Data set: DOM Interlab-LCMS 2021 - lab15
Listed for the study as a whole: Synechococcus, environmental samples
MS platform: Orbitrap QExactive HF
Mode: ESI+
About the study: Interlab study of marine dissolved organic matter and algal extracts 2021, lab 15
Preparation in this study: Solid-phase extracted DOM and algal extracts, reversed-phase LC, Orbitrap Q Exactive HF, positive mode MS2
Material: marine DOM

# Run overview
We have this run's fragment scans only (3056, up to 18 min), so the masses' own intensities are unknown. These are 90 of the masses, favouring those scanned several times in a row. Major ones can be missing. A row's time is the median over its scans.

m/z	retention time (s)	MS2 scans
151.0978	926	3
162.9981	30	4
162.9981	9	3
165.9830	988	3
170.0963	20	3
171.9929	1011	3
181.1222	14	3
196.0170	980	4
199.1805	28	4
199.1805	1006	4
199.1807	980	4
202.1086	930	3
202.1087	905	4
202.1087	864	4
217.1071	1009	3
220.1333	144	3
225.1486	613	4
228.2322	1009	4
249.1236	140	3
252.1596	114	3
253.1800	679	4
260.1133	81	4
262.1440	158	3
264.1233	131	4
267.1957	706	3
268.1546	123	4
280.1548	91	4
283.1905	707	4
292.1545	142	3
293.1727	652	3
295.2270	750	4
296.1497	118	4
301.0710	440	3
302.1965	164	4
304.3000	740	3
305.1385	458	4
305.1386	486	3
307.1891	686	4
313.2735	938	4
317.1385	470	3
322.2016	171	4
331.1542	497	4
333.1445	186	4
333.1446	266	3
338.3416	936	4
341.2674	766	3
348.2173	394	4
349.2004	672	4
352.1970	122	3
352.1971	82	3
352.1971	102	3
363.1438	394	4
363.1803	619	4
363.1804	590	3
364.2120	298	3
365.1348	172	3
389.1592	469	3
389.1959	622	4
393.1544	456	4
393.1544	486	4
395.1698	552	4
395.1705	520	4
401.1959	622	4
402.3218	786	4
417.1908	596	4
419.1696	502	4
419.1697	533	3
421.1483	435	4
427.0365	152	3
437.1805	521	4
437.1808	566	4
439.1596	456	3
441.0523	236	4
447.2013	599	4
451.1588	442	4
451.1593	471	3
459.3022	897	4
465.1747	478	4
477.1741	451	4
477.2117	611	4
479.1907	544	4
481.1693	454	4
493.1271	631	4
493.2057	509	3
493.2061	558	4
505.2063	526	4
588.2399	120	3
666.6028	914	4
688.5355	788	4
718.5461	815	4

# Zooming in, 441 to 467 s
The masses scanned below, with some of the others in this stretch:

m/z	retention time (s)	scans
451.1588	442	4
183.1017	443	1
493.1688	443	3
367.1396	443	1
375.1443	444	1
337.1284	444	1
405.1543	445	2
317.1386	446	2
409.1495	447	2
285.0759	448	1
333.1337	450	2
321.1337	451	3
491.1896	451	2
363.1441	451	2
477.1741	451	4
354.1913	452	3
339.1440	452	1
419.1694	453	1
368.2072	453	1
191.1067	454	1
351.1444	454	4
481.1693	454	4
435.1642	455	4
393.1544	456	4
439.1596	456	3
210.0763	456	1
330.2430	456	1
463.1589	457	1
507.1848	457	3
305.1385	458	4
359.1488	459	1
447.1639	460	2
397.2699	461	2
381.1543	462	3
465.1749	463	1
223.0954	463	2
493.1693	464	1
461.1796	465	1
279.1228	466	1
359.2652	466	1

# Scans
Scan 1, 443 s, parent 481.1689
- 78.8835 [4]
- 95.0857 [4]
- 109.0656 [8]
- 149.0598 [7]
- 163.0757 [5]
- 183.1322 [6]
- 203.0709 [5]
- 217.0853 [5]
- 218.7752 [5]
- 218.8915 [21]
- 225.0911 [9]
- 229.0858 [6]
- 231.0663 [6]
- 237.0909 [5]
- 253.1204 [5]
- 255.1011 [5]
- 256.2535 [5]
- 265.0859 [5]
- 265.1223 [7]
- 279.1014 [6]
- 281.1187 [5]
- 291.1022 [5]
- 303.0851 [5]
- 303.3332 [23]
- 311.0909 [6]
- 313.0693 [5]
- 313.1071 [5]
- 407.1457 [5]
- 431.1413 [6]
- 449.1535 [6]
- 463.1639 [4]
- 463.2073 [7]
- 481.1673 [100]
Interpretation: Low-mass fragments fit 109.0656 C7H9O+, 95.0857 C7H11+. Formula: undetermined. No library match.

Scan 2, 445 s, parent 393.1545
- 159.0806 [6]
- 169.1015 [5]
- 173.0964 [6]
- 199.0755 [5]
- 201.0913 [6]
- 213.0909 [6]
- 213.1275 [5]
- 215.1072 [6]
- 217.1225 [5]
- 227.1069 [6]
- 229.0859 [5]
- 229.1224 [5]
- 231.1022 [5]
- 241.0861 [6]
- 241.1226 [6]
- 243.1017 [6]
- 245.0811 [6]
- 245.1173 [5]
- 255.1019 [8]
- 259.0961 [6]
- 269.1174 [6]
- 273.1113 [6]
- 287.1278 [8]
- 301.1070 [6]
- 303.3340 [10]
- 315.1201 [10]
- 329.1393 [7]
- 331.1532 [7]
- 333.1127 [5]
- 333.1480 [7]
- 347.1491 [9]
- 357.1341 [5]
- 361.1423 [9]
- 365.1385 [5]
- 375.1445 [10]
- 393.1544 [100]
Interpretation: Likely formula C20H24O8 ([M+H]+, ion C20H25O8+).
Peak assignments:
  159.0806 C11H11O+
  169.1015 C13H13+
  173.0964 C12H13O+
  199.0755 C13H11O2+
  201.0913 C13H13O2+
  213.0909 C14H13O2+
  213.1275 C15H17O+
  215.1072 C14H15O2+
  217.1225 C14H17O2+
  227.1069 C15H15O2+
  229.0859 C14H13O3+
  229.1224 C15H17O2+
  231.1022 C14H15O3+
  241.0861 C15H13O3+
  241.1226 C16H17O2+
  243.1017 C15H15O3+
  245.0811 C14H13O4+
  245.1173 C15H17O3+
  255.1019 C16H15O3+
  269.1174 C17H17O3+
  287.1278 C17H19O4+
  301.1070 C17H17O5+ (C3H8O3 lost)
  329.1393 C19H21O5+ (CH2O2 + H2O lost)
  347.1491 C19H23O6+ (CH2O2 lost)
  357.1341 C20H21O6+ (2 H2O lost)
  375.1445 C20H23O7+ (H2O lost)
  393.1544 C20H25O8+ (precursor)
Structure candidates for C20H24O8 [M+H]+, most likely first:
  CC1C(=O)OC2CC34C5CC(C(C)(C)C)C36CC(=O)OC6OC4(C(=O)O5)C21O, p=0.08
  CC1C(=O)OC2C1C13OC4OC(=O)CC45C(C(C)(C)C)CC(OC1=O)C35C2O, p=0.04
  not listed, p=0.88

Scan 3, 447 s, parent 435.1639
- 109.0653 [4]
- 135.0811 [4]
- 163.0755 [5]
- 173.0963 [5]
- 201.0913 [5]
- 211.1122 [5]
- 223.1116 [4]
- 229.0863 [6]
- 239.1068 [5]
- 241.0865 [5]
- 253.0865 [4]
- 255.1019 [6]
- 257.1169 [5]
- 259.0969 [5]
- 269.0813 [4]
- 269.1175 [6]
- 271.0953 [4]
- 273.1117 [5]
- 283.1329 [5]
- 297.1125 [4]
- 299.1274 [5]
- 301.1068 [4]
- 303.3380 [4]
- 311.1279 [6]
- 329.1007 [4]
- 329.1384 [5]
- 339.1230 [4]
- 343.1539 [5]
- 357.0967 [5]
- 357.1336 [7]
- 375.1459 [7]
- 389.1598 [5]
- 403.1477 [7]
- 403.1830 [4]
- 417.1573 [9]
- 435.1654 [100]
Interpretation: Best ion formula, uncertain: C22H27O9+. This scan alone may not settle the call.
Peak assignments:
  109.0653 C7H9O+
  135.0811 C9H11O+
  163.0755 C10H11O2+
  173.0963 C12H13O+
  201.0913 C13H13O2+
  211.1122 C15H15O+
  223.1116 C16H15O+
  229.0863 C14H13O3+
  239.1068 C16H15O2+
  241.0865 C15H13O3+
  253.0865 C16H13O3+
  255.1019 C16H15O3+
  259.0969 C15H15O4+
  269.0813 C16H13O4+
  269.1175 C17H17O3+
  283.1329 C18H19O3+
  297.1125 C18H17O4+
  311.1279 C19H19O4+
  329.1384 C19H21O5+
  339.1230 C20H19O5+
  343.1539 C20H23O5+ (C2H4O4 lost)
  357.0967 C19H17O7+
  357.1336 C20H21O6+ (C2H6O3 lost)
  375.1459 C20H23O7+ (C2H4O2 lost)
  389.1598 C21H25O7+ (CH2O2 lost)
  417.1573 C22H25O8+ (H2O lost)
  435.1654 C22H27O9+ (precursor)

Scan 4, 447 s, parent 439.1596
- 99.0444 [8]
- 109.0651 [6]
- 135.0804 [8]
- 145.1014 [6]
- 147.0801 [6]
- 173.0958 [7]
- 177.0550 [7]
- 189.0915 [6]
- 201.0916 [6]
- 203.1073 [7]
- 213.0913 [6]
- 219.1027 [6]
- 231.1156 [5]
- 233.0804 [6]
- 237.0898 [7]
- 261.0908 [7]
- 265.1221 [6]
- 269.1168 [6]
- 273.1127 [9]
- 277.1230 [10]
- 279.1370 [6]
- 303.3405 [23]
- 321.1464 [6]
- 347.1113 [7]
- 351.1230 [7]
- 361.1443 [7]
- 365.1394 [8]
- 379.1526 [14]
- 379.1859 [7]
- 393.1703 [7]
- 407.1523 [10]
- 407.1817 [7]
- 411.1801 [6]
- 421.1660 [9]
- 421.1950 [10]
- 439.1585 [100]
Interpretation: Low-mass fragments fit 145.1014 C11H13+, 109.0651 C7H9O+, 99.0444 C5H7O2+. Formula: undetermined. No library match.

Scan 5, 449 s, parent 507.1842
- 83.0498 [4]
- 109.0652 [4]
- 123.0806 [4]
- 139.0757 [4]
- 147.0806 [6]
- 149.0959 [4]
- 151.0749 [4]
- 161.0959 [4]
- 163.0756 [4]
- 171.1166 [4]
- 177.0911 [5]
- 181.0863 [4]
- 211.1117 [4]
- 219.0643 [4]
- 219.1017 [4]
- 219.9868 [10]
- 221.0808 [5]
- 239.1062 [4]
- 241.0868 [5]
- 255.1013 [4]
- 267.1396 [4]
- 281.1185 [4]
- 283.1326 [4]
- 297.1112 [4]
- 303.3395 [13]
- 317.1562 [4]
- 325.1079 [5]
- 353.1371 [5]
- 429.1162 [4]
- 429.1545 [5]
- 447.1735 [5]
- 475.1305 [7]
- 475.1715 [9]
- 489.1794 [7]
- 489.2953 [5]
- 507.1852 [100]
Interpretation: Best ion formula, uncertain: C23H32NaO11+.
Peak assignments:
  83.0498 C5H7O+
  109.0652 C7H9O+
  123.0806 C8H11O+
  139.0757 C8H11O2+
  147.0806 C10H11O+
  149.0959 C10H13O+
  161.0959 C11H13O+
  163.0756 C10H11O2+
  171.1166 C13H15+
  177.0911 C11H13O2+
  181.0863 C10H13O3+
  211.1117 C15H15O+
  219.0643 C10H12NaO4+
  219.1017 C13H15O3+
  221.0808 C12H13O4+
  241.0868 C15H13O3+
  267.1396 C18H19O2+
  297.1112 C16H18NaO4+
  353.1371 C19H22NaO5+
  507.1852 C23H32NaO11+ (precursor)

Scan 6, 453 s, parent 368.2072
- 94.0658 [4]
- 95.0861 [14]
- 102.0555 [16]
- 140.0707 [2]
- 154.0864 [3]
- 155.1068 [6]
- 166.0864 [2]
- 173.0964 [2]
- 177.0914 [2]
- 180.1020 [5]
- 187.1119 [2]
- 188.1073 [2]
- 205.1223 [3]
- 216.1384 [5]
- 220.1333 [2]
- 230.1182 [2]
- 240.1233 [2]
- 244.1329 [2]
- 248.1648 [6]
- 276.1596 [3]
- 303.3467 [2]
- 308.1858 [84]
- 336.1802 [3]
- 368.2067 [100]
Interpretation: Likely formula C19H29NO6 ([M+H]+, ion C19H30NO6+).
Peak assignments:
  94.0658 C6H8N+
  95.0861 C7H11+
  102.0555 C4H8NO2+
  155.1068 C9H15O2+
  180.1020 C10H14NO2+
  216.1384 C14H18NO+
  248.1648 C15H22NO2+
  308.1858 C17H26NO4+ (C2H4O2 lost)
  368.2067 C19H30NO6+ (precursor)

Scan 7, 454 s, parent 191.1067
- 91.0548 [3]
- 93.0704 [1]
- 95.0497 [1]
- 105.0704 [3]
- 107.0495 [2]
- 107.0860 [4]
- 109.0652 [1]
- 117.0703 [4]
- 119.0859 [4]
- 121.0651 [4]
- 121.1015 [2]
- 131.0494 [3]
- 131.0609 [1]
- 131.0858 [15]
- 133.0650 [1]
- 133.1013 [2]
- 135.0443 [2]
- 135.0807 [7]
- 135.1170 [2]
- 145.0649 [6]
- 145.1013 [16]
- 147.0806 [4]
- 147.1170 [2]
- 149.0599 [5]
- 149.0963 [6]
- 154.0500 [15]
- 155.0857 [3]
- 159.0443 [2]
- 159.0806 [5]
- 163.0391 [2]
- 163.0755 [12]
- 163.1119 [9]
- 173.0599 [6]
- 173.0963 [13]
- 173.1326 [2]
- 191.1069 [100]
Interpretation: The ion is C12H15O2+.
Peak assignments:
  91.0548 C7H7+
  93.0704 C7H9+ (C5H6O2 lost)
  95.0497 C6H7O+ (C6H8O lost)
  105.0704 C8H9+ (C4H6O2 lost)
  107.0495 C7H7O+ (C5H8O lost)
  107.0860 C8H11+ (C4H4O2 lost)
  109.0652 C7H9O+ (C5H6O lost)
  117.0703 C9H9+ (C3H6O2 lost)
  119.0859 C9H11+ (C3H4O2 lost)
  121.0651 C8H9O+ (C4H6O lost)
  121.1015 C9H13+ (C3H2O2 lost)
  131.0494 C9H7O+ (C3H8O lost)
  131.0858 C10H11+ (C2H4O2 lost)
  133.0650 C9H9O+ (C3H6O lost)
  133.1013 C10H13+ (C2H2O2 lost)
  135.0443 C8H7O2+ (C4H8 lost)
  135.0807 C9H11O+ (C3H4O lost)
  135.1170 C10H15+ (C2O2 lost)
  145.0649 C10H9O+ (C2H6O lost)
  145.1013 C11H13+ (CH2O2 lost)
  147.0806 C10H11O+ (C2H4O lost)
  147.1170 C11H15+ (CO2 lost)
  149.0599 C9H9O2+ (C3H6 lost)
  149.0963 C10H13O+ (C2H2O lost)
  155.0857 C12H11+ (2 H2O lost)
  159.0806 C11H11O+ (CH4O lost)
  163.0755 C10H11O2+ (C2H4 lost)
  163.1119 C11H15O+ (CO lost)
  173.0963 C12H13O+ (H2O lost)
  191.1069 C12H15O2+ (precursor)

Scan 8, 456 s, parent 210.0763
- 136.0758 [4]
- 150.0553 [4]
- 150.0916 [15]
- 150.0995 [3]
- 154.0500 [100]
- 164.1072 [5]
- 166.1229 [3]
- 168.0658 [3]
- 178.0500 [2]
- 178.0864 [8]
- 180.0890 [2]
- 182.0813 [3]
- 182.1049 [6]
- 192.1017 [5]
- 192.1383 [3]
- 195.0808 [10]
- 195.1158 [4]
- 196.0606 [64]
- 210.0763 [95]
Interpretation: Likely formula C10H11NO4 ([M+H]+, ion C10H12NO4+).
Peak assignments:
  154.0500 C7H8NO3+ (C3H4O lost)
  196.0606 C9H10NO4+ (CH2 lost)
  210.0763 C10H12NO4+ (precursor)

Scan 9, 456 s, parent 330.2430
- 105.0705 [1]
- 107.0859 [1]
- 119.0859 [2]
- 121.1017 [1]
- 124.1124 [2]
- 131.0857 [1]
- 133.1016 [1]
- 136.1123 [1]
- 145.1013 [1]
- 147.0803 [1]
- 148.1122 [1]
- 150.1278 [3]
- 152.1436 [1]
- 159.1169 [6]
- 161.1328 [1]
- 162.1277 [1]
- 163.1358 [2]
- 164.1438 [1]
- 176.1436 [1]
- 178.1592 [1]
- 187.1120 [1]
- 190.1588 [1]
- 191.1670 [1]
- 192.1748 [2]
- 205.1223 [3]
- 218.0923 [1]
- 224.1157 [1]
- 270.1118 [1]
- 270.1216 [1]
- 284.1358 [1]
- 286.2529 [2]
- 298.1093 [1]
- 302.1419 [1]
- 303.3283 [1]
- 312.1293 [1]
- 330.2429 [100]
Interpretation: The ion is C21H32NO2+.
Peak assignments:
  105.0705 C8H9+
  107.0859 C8H11+
  119.0859 C9H11+
  121.1017 C9H13+
  124.1124 C8H14N+
  131.0857 C10H11+
  133.1016 C10H13+
  136.1123 C9H14N+
  145.1013 C11H13+
  147.0803 C10H11O+
  148.1122 C10H14N+
  150.1278 C10H16N+
  152.1436 C10H18N+
  159.1169 C12H15+
  161.1328 C12H17+
  162.1277 C11H16N+
  163.1358 C11H17N+•
  164.1438 C11H18N+
  176.1436 C12H18N+
  178.1592 C12H20N+
  187.1120 C13H15O+
  190.1588 C13H20N+
  191.1670 C13H21N+•
  192.1748 C13H22N+
  205.1223 C13H17O2+
  286.2529 C20H32N+ (CO2 lost)
  330.2429 C21H32NO2+ (precursor)

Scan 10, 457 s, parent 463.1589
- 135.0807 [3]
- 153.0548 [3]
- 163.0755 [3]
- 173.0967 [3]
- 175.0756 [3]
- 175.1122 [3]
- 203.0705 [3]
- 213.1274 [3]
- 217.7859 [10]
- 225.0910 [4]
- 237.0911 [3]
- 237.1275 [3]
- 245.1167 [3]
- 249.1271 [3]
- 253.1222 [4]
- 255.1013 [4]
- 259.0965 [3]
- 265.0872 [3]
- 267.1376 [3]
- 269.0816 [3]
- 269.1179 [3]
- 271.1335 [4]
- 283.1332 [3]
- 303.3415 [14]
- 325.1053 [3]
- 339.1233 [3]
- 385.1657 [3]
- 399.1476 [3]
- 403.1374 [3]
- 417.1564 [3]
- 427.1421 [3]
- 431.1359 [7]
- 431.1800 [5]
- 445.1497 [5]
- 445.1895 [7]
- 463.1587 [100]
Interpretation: Losses from the precursor: H2O to 445.1497. Low-mass fragments fit 153.0548 C8H9O3+, 135.0807 C9H11O+. Formula: undetermined. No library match.

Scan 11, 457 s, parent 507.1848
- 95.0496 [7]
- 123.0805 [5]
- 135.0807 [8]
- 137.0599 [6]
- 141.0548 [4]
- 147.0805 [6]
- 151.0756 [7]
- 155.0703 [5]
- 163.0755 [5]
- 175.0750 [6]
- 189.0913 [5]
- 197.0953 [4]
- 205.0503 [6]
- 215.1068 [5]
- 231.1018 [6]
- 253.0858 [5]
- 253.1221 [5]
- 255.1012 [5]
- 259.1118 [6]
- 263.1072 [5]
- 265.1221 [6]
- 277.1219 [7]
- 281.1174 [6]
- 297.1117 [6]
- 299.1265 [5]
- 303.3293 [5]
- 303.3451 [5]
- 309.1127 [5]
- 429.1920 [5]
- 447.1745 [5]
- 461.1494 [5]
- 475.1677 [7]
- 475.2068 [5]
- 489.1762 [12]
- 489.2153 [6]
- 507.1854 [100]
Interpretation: Best ion formula, uncertain: C23H32NaO11+. This scan alone may not settle the call.
Peak assignments:
  95.0496 C6H7O+
  123.0805 C8H11O+
  135.0807 C9H11O+
  137.0599 C8H9O2+
  141.0548 C7H9O3+
  147.0805 C10H11O+
  151.0756 C9H11O2+
  155.0703 C8H11O3+
  163.0755 C10H11O2+
  175.0750 C11H11O2+
  189.0913 C12H13O2+
  197.0953 C12H14NaO+
  205.0503 C11H9O4+
  215.1068 C14H15O2+
  231.1018 C14H15O3+
  253.0858 C16H13O3+
  259.1118 C19H15O+
  263.1072 C18H15O2+
  277.1219 C17H18NaO2+
  297.1117 C16H18NaO4+
  299.1265 C16H20NaO4+
  489.1762 C23H30NaO10+ (H2O lost)
  507.1854 C23H32NaO11+ (precursor)

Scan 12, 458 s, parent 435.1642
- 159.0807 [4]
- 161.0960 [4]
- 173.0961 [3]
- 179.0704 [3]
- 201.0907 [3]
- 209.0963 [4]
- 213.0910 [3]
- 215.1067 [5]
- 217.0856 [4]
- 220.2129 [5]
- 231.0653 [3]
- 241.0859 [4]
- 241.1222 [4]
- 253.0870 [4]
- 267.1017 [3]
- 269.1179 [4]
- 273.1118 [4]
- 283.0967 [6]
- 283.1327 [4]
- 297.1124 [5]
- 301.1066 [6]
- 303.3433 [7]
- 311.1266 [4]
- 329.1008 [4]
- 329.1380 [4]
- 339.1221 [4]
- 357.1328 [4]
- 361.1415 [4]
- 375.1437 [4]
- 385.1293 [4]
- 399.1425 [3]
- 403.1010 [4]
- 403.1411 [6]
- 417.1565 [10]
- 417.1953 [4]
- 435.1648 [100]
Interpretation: Best ion formula, uncertain: C22H27O9+. This scan alone may not settle the call.
Peak assignments:
  159.0807 C11H11O+
  161.0960 C11H13O+
  173.0961 C12H13O+
  179.0704 C10H11O3+
  209.0963 C15H13O+
  213.0910 C14H13O2+
  215.1067 C14H15O2+
  231.0653 C13H11O4+
  241.0859 C15H13O3+
  241.1222 C16H17O2+
  253.0870 C16H13O3+
  267.1017 C17H15O3+
  269.1179 C17H17O3+
  283.0967 C17H15O4+
  297.1124 C18H17O4+
  375.1437 C20H23O7+ (C2H4O2 lost)
  385.1293 C21H21O7+
  403.1411 C21H23O8+ (CH4O lost)
  417.1565 C22H25O8+ (H2O lost)
  435.1648 C22H27O9+ (precursor)

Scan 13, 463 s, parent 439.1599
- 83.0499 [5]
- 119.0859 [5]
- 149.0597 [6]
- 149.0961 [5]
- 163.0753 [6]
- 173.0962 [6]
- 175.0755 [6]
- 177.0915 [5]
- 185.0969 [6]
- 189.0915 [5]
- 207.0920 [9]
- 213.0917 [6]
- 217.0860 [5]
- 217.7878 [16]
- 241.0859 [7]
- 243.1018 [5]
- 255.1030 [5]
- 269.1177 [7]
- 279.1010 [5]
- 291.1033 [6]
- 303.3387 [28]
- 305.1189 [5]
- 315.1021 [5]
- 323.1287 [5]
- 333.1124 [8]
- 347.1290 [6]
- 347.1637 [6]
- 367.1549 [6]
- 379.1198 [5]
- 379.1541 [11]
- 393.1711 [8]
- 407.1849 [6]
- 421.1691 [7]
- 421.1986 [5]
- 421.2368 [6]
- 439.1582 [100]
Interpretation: Low-mass fragments fit 119.0859 C9H11+, 83.0499 C5H7O+. Formula: undetermined. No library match.

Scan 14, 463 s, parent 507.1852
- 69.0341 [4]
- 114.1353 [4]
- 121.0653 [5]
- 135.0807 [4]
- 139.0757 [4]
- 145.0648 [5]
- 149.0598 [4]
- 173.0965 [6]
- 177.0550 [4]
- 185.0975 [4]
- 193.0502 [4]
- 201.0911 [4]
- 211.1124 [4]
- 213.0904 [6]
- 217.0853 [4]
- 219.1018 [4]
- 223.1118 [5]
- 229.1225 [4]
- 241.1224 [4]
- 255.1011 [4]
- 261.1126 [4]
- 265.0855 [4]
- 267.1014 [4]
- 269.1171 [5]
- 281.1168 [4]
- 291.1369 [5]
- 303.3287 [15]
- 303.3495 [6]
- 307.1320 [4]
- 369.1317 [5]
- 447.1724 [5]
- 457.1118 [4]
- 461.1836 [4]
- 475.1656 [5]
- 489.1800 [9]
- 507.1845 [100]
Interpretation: Best ion formula, uncertain: C23H32NaO11+. This scan alone may not settle the call.
Peak assignments:
  69.0341 C4H5O+
  121.0653 C8H9O+
  135.0807 C9H11O+
  139.0757 C8H11O2+
  145.0648 C10H9O+
  149.0598 C9H9O2+
  173.0965 C12H13O+
  177.0550 C10H9O3+
  185.0975 C13H13O+
  193.0502 C10H9O4+
  201.0911 C13H13O2+
  211.1124 C15H15O+
  219.1018 C13H15O3+
  223.1118 C16H15O+
  229.1225 C15H17O2+
  241.1224 C16H17O2+
  261.1126 C15H17O4+
  267.1014 C17H15O3+
  269.1171 C17H17O3+
  281.1168 C16H18NaO3+
  291.1369 C18H20NaO2+
  307.1320 C18H20NaO3+
  369.1317 C19H22NaO6+
  507.1845 C23H32NaO11+ (precursor)

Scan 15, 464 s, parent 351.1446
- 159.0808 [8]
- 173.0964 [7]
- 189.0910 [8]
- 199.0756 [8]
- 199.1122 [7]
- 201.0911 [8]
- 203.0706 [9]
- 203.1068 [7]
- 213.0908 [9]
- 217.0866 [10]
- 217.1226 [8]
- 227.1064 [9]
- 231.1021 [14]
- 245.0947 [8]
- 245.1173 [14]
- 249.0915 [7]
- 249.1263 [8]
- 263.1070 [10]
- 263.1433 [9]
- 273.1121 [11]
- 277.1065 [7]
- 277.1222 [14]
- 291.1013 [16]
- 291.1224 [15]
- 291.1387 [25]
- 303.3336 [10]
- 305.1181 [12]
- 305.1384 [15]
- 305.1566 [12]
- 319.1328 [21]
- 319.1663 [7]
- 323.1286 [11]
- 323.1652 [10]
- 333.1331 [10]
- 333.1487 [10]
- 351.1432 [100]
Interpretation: Best ion formula, uncertain: C18H23O7+.

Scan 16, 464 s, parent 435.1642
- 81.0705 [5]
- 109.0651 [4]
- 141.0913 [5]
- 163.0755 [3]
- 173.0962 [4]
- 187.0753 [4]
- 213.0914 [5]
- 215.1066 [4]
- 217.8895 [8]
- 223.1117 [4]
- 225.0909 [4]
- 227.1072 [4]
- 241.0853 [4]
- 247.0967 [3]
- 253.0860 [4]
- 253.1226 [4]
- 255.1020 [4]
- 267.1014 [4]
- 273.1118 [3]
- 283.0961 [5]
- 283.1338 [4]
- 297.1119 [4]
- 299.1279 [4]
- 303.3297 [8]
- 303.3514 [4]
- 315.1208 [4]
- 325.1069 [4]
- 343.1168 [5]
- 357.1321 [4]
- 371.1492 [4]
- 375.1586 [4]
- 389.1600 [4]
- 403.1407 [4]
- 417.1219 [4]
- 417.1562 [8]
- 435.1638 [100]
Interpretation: Best ion formula, uncertain: C22H27O9+. This scan alone may not settle the call.
Peak assignments:
  81.0705 C6H9+
  109.0651 C7H9O+
  141.0913 C8H13O2+
  163.0755 C10H11O2+
  173.0962 C12H13O+
  187.0753 C12H11O2+
  213.0914 C14H13O2+
  215.1066 C14H15O2+
  223.1117 C16H15O+
  225.0909 C15H13O2+
  227.1072 C15H15O2+
  247.0967 C14H15O4+
  253.0860 C16H13O3+
  253.1226 C17H17O2+
  255.1020 C16H15O3+
  283.1338 C18H19O3+
  299.1279 C18H19O4+
  325.1069 C19H17O5+
  371.1492 C21H23O6+ (CH2O2 + H2O lost)
  389.1600 C21H25O7+ (CH2O2 lost)
  403.1407 C21H23O8+ (CH4O lost)
  417.1562 C22H25O8+ (H2O lost)
  435.1638 C22H27O9+ (precursor)

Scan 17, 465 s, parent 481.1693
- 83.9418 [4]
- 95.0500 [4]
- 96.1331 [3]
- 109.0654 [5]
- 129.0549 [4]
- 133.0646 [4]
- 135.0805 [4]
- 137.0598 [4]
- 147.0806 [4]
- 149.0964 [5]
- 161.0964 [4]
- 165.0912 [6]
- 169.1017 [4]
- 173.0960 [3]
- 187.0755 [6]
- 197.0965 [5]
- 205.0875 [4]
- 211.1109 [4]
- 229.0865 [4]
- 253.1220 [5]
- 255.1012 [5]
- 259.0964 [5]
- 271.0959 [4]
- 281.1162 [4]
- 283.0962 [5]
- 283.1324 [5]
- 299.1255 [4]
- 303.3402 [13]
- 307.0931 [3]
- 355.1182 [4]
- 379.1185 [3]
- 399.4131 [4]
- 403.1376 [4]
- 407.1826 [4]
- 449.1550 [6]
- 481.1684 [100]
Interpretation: Low-mass fragments fit 169.1017 C13H13+, 149.0964 C10H13O+, 129.0549 C6H9O3+, 109.0654 C7H9O+, 95.0500 C6H7O+. Formula: undetermined. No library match.

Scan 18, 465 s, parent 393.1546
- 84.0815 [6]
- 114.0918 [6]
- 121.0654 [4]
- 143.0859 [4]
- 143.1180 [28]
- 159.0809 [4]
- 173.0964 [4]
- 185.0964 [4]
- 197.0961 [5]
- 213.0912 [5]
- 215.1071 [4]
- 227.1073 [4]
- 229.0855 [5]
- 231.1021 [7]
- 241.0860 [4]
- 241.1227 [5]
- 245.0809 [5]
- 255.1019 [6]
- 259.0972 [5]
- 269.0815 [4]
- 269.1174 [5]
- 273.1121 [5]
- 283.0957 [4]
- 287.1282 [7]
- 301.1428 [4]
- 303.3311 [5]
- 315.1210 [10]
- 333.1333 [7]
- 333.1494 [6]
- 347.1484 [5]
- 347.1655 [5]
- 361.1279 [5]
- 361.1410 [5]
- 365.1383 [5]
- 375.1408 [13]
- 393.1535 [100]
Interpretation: Losses from the precursor: C2H4O2 to 333.1333, C6H10O5 to 231.1021, C6H12O6 to 213.0912. Low-mass fragments fit 143.0859 C11H11+, 121.0654 C8H9O+, 114.0918 C6H12NO+, 84.0815 C5H10N+. Commonly read as 84.0815 (lysine or pipecolate immonium), though other structures fit. Formula: undetermined. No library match.

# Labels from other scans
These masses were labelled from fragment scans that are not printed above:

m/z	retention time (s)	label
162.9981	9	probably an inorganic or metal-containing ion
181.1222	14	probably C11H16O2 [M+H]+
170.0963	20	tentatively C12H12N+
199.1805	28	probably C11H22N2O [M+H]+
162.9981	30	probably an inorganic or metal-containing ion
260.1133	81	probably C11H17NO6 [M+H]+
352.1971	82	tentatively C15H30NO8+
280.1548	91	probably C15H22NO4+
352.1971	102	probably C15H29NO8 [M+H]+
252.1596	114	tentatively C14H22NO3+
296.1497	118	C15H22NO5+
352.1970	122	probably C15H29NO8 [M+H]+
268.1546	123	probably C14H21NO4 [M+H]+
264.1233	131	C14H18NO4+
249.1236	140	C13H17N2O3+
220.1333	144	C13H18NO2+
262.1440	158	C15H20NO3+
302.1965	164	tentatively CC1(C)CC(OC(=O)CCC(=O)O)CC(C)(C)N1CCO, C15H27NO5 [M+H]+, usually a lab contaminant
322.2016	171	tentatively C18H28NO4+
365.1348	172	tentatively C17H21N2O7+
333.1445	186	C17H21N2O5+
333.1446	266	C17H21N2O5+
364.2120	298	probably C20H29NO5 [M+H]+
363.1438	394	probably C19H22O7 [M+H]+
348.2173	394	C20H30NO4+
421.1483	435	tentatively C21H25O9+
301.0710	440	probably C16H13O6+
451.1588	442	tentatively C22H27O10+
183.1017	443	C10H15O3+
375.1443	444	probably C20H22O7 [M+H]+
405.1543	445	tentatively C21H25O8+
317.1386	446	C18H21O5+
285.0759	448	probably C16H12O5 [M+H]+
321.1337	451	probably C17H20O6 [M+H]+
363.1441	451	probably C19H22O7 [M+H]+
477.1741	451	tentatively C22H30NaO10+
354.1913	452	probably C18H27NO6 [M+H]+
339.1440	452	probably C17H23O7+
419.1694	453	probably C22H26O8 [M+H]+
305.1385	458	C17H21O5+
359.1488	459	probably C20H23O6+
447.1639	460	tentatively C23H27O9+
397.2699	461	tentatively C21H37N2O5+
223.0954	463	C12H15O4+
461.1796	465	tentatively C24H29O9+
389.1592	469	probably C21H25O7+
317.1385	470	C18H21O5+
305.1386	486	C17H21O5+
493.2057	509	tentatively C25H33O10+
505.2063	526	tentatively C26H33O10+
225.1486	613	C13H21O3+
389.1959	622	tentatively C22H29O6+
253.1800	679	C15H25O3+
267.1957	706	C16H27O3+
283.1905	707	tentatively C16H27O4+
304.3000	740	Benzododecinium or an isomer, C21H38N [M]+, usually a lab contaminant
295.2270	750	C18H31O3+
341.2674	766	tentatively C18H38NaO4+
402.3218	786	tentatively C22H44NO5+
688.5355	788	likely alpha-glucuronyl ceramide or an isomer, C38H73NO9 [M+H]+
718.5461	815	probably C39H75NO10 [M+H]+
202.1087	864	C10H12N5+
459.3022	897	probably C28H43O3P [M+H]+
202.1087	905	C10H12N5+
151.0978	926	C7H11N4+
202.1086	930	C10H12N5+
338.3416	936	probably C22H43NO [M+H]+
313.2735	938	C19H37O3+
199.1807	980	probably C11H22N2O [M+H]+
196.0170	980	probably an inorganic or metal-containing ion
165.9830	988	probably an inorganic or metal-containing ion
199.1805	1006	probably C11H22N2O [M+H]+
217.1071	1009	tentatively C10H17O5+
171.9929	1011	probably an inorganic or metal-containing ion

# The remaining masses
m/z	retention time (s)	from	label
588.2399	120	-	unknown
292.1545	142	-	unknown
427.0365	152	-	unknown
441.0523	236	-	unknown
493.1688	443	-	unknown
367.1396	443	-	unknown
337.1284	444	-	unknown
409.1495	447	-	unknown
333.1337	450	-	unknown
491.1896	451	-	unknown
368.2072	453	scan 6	probably C19H29NO6 [M+H]+
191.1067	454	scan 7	C12H15O2+
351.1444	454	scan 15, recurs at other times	tentatively C18H23O7+ (perhaps background, or a peak's tail)
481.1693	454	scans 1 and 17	unknown
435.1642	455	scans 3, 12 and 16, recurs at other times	tentatively C22H27O9+ (perhaps background, or a peak's tail)
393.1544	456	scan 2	probably C20H24O8 [M+H]+
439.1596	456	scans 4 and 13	unknown
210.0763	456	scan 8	probably C10H11NO4 [M+H]+
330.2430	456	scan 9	C21H32NO2+
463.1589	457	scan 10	unknown
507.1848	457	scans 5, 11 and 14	tentatively C23H32NaO11+
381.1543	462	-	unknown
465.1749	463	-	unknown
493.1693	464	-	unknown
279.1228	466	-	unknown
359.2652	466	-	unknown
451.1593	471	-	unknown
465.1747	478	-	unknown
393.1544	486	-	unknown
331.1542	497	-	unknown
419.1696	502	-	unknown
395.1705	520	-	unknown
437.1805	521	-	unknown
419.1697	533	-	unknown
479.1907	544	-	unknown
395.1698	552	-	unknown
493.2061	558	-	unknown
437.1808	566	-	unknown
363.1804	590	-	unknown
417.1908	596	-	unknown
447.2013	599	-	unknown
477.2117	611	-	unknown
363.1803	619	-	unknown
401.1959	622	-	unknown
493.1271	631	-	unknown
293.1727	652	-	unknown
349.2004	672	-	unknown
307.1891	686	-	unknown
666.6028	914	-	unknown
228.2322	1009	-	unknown